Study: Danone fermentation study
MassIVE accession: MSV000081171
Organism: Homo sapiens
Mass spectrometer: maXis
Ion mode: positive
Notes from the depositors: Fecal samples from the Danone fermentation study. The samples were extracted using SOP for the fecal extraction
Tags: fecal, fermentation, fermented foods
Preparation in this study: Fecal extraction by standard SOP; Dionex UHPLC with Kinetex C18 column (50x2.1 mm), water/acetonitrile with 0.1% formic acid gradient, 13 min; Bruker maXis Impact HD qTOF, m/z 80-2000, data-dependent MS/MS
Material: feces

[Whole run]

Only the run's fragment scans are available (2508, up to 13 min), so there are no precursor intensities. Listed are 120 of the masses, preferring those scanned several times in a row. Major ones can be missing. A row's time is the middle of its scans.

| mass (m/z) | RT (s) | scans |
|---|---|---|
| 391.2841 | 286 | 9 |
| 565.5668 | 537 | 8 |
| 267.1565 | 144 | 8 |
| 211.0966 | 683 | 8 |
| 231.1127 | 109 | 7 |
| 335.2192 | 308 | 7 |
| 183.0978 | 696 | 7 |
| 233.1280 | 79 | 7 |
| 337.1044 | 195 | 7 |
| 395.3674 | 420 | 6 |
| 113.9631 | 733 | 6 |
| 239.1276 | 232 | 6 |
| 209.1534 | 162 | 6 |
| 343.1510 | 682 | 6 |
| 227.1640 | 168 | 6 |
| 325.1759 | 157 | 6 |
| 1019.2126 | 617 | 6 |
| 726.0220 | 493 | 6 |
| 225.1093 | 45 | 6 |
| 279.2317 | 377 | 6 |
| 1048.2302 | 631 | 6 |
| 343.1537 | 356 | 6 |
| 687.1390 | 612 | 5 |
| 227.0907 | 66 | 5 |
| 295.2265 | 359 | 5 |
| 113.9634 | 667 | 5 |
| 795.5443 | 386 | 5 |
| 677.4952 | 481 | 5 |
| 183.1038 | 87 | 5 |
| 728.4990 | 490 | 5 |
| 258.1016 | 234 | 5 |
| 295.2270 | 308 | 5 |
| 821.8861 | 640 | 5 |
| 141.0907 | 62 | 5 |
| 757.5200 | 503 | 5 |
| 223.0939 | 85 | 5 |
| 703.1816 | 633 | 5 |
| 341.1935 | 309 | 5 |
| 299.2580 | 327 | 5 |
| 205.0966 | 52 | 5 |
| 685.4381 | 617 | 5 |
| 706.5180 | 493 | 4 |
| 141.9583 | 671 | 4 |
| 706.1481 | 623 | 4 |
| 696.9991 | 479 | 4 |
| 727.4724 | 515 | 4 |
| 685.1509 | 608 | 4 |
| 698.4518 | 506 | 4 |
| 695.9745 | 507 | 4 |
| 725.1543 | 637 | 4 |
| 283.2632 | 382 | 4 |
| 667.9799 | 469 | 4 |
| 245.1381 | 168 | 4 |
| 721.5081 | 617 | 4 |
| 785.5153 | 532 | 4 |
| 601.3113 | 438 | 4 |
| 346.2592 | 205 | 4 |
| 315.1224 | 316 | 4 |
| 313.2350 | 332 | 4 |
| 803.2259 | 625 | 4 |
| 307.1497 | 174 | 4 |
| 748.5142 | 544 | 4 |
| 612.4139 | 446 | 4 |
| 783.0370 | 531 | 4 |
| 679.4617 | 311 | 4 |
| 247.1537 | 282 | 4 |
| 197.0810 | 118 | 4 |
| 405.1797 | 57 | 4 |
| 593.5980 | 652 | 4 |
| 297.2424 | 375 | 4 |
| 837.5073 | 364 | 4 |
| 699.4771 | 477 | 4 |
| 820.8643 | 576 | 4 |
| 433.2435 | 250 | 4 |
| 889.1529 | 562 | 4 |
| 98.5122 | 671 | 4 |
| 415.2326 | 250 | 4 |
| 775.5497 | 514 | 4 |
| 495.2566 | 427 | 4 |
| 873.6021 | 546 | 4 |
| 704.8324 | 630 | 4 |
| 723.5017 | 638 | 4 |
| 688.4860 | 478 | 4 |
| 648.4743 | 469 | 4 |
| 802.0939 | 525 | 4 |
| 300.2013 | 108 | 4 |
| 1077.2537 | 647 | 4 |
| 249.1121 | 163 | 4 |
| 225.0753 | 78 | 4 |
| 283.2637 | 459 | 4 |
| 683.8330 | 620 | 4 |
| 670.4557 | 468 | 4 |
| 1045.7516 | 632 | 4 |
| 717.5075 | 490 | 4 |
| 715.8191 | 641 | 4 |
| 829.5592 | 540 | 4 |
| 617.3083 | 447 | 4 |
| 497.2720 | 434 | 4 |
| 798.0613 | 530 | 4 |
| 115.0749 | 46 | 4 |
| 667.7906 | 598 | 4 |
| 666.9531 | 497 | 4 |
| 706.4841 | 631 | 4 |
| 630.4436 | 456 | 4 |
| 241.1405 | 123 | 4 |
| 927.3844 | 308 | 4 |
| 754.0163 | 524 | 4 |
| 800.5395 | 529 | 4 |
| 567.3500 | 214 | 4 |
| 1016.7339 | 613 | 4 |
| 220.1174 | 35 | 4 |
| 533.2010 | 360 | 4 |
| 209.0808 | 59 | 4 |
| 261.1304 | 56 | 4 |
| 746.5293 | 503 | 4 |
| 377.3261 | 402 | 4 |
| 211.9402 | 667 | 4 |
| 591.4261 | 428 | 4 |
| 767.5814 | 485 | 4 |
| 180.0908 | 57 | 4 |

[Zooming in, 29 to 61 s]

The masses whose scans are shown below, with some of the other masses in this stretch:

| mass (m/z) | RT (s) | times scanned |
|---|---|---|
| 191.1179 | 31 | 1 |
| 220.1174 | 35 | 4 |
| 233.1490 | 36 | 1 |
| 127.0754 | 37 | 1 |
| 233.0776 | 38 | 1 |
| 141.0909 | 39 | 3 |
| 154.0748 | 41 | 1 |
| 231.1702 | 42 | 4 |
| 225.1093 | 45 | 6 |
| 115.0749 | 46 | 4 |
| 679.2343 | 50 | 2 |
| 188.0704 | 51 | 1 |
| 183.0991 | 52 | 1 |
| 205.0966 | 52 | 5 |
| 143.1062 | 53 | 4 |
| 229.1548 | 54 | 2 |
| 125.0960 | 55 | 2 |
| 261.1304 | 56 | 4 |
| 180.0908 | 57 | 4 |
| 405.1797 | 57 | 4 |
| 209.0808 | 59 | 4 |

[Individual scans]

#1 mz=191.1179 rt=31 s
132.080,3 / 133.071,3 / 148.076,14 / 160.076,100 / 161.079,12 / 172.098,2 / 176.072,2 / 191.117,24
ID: Tentatively N-Methylserotonin, CNCCc1c[nH]c2ccc(O)cc12 (C11H14N2O, [M+H]+). The call may need more than this one scan. Confidence 0.52.
Assigned peaks:
  m/z 148.076 C9H10NO+
  m/z 160.076 C10H10NO+
  m/z 191.117 C11H15N2O+ precursor
Candidates for C11H14N2O [M+H]+, with the chance of each:
  0.52 N-Methylserotonin, CNCCc1c[nH]c2ccc(O)cc12
  0.48 none of these

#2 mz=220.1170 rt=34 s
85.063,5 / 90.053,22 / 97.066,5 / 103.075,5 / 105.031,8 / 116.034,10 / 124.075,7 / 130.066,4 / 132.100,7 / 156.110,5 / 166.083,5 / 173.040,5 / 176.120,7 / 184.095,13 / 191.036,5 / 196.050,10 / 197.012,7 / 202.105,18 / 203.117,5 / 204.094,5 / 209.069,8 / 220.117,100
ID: The ion is C9H18NO5+. This scan alone may not settle the call.

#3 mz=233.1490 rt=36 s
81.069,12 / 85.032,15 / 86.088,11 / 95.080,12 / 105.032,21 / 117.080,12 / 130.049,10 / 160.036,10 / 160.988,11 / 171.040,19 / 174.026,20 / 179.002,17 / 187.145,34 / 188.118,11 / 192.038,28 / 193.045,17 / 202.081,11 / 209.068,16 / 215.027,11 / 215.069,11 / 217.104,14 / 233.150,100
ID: The ion is C10H21N2O4+. This scan alone may not settle the call.

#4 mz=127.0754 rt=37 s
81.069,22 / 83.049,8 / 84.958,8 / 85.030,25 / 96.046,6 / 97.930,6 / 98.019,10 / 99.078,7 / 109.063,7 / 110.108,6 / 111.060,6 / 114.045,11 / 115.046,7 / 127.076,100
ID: The ion is C7H11O2+.

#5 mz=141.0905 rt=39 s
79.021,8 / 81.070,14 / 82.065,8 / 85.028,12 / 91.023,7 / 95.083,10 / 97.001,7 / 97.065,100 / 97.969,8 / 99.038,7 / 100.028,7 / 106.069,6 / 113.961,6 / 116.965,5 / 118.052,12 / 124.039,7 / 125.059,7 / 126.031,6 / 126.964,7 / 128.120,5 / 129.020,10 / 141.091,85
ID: Best ion formula, uncertain: C8H13O2+. Confidence 0.90.
Assigned peaks:
  m/z 81.070 C6H9+
  m/z 85.028 C4H5O2+
  m/z 97.065 C6H9O+
  m/z 125.059 C7H9O2+
  m/z 141.091 C8H13O2+ precursor

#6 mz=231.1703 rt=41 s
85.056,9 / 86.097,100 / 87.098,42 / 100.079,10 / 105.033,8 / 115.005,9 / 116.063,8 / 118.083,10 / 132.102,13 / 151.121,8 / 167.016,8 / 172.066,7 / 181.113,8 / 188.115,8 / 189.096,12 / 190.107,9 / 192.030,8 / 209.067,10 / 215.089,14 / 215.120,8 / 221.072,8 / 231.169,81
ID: Ion C11H23N2O3+, likely [M+H]+ of C11H22N2O3; structure open. Confidence 0.83. Class: Carboxylic acids and derivatives.
Assigned peaks:
  m/z 86.097 C5H12N+
  m/z 105.033 C7H5O+
  m/z 132.102 C6H14NO2+
  m/z 231.169 C11H23N2O3+ precursor
Candidates for C11H22N2O3 [M+H]+, with the chance of each:
  0.28 2-(5-aminopentanoylamino)-4-methylpentanoic acid, CC(C)CC(NC(=O)CCCCN)C(=O)O
  0.05 2-(butylcarbamoylamino)-4-methylpentanoic acid, CCCCNC(=O)NC(CC(C)C)C(=O)O
  0.67 none of these

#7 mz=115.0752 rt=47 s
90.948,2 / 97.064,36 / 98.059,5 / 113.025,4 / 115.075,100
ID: Ion C6H11O2+, likely [M+H]+ of C6H10O2; structure open. Confidence 0.93.
Assigned peaks:
  m/z 97.064 C6H9O+
  m/z 115.075 C6H11O2+ precursor
Candidates for C6H10O2 [M+H]+, with the chance of each:
  0.30 Gamma-Caprolactone, CCC1CCC(=O)O1
  0.70 none of these

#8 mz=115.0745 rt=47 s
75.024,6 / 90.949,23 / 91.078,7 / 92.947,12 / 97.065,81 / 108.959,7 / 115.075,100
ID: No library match. No confident formula. Neutral losses: H2O to 97.065. By mass alone: 97.065 C6H9O+.

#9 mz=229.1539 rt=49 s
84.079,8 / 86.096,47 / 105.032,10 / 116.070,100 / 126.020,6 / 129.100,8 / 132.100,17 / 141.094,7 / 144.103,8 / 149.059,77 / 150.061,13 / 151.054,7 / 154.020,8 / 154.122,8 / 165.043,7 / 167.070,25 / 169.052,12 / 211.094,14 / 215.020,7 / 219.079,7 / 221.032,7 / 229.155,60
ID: Ion C11H21N2O3+, likely [M+H]+ of C11H20N2O3; structure open.

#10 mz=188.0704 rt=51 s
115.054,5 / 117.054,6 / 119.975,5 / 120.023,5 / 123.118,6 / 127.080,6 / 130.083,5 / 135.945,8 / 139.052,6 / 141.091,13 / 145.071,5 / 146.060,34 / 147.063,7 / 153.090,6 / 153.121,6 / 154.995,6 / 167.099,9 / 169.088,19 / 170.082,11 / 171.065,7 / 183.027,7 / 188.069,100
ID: The ion is C11H10NO2+.

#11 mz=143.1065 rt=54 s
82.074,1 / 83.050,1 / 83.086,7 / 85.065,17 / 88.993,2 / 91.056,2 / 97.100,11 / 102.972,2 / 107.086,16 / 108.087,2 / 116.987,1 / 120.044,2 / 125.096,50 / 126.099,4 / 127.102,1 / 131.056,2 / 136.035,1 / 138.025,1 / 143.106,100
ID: Ion C8H15O2+, likely [M+H]+ of C8H14O2; structure open. This scan alone may not settle the call. Confidence 0.92.
Assigned peaks:
  m/z 83.086 C6H11+
  m/z 85.065 C5H9O+
  m/z 107.086 C8H11+
  m/z 125.096 C8H13O+
  m/z 143.106 C8H15O2+ precursor
Candidates for C8H14O2 [M+H]+, with the chance of each:
  0.09 gamma-Octanolactone, CCCCC1CCC(=O)O1
  0.04 3,6-Octanedione, CCC(=O)CCC(=O)CC
  0.03 6-methylheptane-2,5-dione, CC(=O)CCC(=O)C(C)C
  0.03 3-methylheptane-2,6-dione, CC(=O)CCC(C)C(C)=O
  0.03 2,5-Octanedione, CCCC(=O)CCC(C)=O
  0.78 none of these

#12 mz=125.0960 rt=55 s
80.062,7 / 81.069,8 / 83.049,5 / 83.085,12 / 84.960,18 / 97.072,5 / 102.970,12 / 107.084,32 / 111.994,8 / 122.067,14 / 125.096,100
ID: Ion C8H13O+, likely [M+H]+ of C8H12O; structure open. Confidence 0.76.
Assigned peaks:
  m/z 81.069 C6H9+
  m/z 83.049 C5H7O+
  m/z 83.085 C6H11+
  m/z 107.084 C8H11+
  m/z 125.096 C8H13O+ precursor
Candidates for C8H12O [M+H]+, with the chance of each:
  0.19 1-(3-methylcyclopent-2-en-1-yl)ethanone, CC(=O)C1C=C(C)CC1
  0.05 2,2-dimethylcyclohex-3-en-1-one, CC1(C)C=CCCC1=O
  0.04 2-methyl-3-methylidenecyclohexan-1-one, C=C1CCCC(=O)C1C
  0.72 none of these

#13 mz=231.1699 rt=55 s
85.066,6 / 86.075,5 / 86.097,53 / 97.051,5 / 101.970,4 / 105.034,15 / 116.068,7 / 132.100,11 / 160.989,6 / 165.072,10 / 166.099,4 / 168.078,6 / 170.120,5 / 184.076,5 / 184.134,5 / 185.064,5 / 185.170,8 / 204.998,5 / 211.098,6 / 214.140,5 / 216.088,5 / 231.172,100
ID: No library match. Ranked ion formulas (unconfirmed): C11H23N2O3+ 0.16. By mass alone: 86.097 C5H12N+.

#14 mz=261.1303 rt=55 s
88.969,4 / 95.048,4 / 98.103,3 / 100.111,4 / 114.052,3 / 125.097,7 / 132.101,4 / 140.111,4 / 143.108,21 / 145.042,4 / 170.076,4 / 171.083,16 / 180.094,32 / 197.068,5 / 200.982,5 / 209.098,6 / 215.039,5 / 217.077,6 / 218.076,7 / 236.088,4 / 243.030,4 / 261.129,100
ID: Best ion formula, uncertain: C10H22NaO6+. Another ion of the same compound would help confirm this.

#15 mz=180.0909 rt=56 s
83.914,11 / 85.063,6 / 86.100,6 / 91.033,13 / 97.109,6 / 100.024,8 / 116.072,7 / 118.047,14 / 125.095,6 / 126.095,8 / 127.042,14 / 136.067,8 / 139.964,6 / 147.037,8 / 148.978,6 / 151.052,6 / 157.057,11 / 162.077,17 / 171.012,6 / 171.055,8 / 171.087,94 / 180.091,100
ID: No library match. No confident formula.

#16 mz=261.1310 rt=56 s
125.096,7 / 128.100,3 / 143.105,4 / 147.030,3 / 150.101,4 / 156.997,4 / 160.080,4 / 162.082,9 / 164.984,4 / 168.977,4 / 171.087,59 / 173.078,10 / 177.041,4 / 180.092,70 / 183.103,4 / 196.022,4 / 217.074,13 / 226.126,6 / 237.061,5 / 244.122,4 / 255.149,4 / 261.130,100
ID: Best ion formula, uncertain: C10H22NaO6+. Another ion of the same compound would help confirm this.

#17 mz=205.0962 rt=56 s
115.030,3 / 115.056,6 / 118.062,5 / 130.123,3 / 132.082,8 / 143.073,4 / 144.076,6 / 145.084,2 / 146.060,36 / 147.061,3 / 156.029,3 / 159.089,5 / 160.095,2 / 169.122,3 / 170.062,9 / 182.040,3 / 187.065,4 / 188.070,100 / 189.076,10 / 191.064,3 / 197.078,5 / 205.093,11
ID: [M+H]+ of C11H12N2O2, probably Tryptophan, NC(Cc1c[nH]c2ccccc12)C(=O)O. Confidence 0.87. Class: Indoles and derivatives. This scan alone may not settle the call.
Assigned peaks:
  m/z 146.060 C9H8NO+
  m/z 188.070 C11H10NO2+
Candidates for C11H12N2O2 [M+H]+, with the chance of each:
  0.87 Tryptophan, NC(Cc1c[nH]c2ccccc12)C(=O)O
  0.13 none of these

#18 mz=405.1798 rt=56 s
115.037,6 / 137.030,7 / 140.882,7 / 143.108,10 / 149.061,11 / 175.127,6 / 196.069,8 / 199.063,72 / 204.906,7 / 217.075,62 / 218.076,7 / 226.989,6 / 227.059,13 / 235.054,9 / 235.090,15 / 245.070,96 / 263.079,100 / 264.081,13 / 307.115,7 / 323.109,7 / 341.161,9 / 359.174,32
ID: Best ion formula, uncertain: C24H25N2O4+. This scan alone may not settle the call. Confidence 0.70.
Assigned peaks:
  m/z 199.063 C12H9NO2+•
  m/z 217.075 C15H9N2+
  m/z 245.070 C16H9N2O+
  m/z 359.174 C23H23N2O2+

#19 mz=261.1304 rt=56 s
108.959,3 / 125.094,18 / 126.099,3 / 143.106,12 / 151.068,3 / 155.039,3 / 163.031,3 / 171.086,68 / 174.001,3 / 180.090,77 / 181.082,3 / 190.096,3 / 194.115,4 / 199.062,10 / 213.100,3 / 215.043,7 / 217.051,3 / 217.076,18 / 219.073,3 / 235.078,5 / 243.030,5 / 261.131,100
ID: Best ion formula, uncertain: C10H22NaO6+. Another ion of the same compound would help confirm this.

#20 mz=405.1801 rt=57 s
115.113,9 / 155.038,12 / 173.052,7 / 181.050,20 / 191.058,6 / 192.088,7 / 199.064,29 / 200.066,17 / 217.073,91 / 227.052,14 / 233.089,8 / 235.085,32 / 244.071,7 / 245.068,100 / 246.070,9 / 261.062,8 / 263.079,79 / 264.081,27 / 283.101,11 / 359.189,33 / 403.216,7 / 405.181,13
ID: Best ion formula, uncertain: C24H25N2O4+. This scan alone may not settle the call.

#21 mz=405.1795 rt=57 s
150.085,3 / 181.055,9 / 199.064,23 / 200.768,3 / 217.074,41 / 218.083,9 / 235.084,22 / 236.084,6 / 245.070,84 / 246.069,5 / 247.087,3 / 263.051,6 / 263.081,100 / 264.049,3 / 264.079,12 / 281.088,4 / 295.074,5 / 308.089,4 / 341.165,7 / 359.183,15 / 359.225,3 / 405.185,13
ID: Best ion formula, uncertain: C24H25N2O4+. This scan alone may not settle the call. Confidence 0.69.
Assigned peaks:
  m/z 235.084 C12H13NO4+•
  m/z 245.070 C16H9N2O+
  m/z 263.081 C16H11N2O2+
  m/z 295.074 C21H11O2+
  m/z 341.165 C23H21N2O+
  m/z 405.185 C24H25N2O4+ precursor

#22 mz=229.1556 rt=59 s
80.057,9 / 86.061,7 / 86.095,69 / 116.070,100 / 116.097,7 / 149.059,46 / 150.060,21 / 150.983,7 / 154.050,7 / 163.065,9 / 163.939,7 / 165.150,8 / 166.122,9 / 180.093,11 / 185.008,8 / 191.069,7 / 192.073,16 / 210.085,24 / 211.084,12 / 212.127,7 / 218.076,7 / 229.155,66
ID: Ion C11H21N2O3+, likely [M+H]+ of C11H20N2O3; structure open. This scan alone may not settle the call. Confidence 0.83.
Assigned peaks:
  m/z 86.095 C5H12N+
  m/z 116.070 C5H10NO2+
  m/z 166.122 C10H16NO+
  m/z 212.127 C11H18NO3+
  m/z 229.155 C11H21N2O3+ precursor
Candidates for C11H20N2O3 [M+H]+, with the chance of each:
  0.18 H-Ile-Pro-OH, CCC(C)C(N)C(=O)N1CCCC1C(=O)O
  0.07 Leucylproline, CC(C)CC(N)C(=O)N1CCCC1C(=O)O
  0.75 none of these

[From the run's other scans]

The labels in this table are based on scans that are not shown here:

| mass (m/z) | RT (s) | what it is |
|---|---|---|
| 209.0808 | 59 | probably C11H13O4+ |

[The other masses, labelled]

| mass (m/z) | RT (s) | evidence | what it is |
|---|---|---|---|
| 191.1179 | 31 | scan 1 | tentatively N-Methylserotonin, C11H14N2O [M+H]+ |
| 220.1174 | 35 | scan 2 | probably C9H18NO5+ |
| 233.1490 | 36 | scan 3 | probably C10H21N2O4+ |
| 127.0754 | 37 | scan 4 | probably C7H11O2+ |
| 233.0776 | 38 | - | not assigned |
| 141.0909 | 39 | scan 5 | tentatively C8H13O2+ |
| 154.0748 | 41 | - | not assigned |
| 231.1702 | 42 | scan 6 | probably C11H22N2O3 [M+H]+ |
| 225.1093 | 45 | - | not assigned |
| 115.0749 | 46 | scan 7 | probably C6H10O2 [M+H]+ |
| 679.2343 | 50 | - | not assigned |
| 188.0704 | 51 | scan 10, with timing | probably [M+H-NH3]+ of the molecule that gives 205.0966 (likely Tryptophan) |
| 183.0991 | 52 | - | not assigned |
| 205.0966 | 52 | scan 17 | likely Tryptophan, C11H12N2O2 [M+H]+ |
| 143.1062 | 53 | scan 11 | probably C8H14O2 [M+H]+ |
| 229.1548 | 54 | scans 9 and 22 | probably C11H20N2O3 [M+H]+ |
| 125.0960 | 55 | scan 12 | probably C8H12O [M+H]+ |
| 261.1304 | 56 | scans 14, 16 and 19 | tentatively C10H22NaO6+ |
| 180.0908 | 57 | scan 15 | not assigned |
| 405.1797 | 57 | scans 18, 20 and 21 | tentatively C24H25N2O4+ |

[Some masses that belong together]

- At 52 s, 2 masses probably come from one molecule, likely Tryptophan (C11H12N2O2): 205.0966 [M+H]+ and 188.0704 [M+H-NH3]+.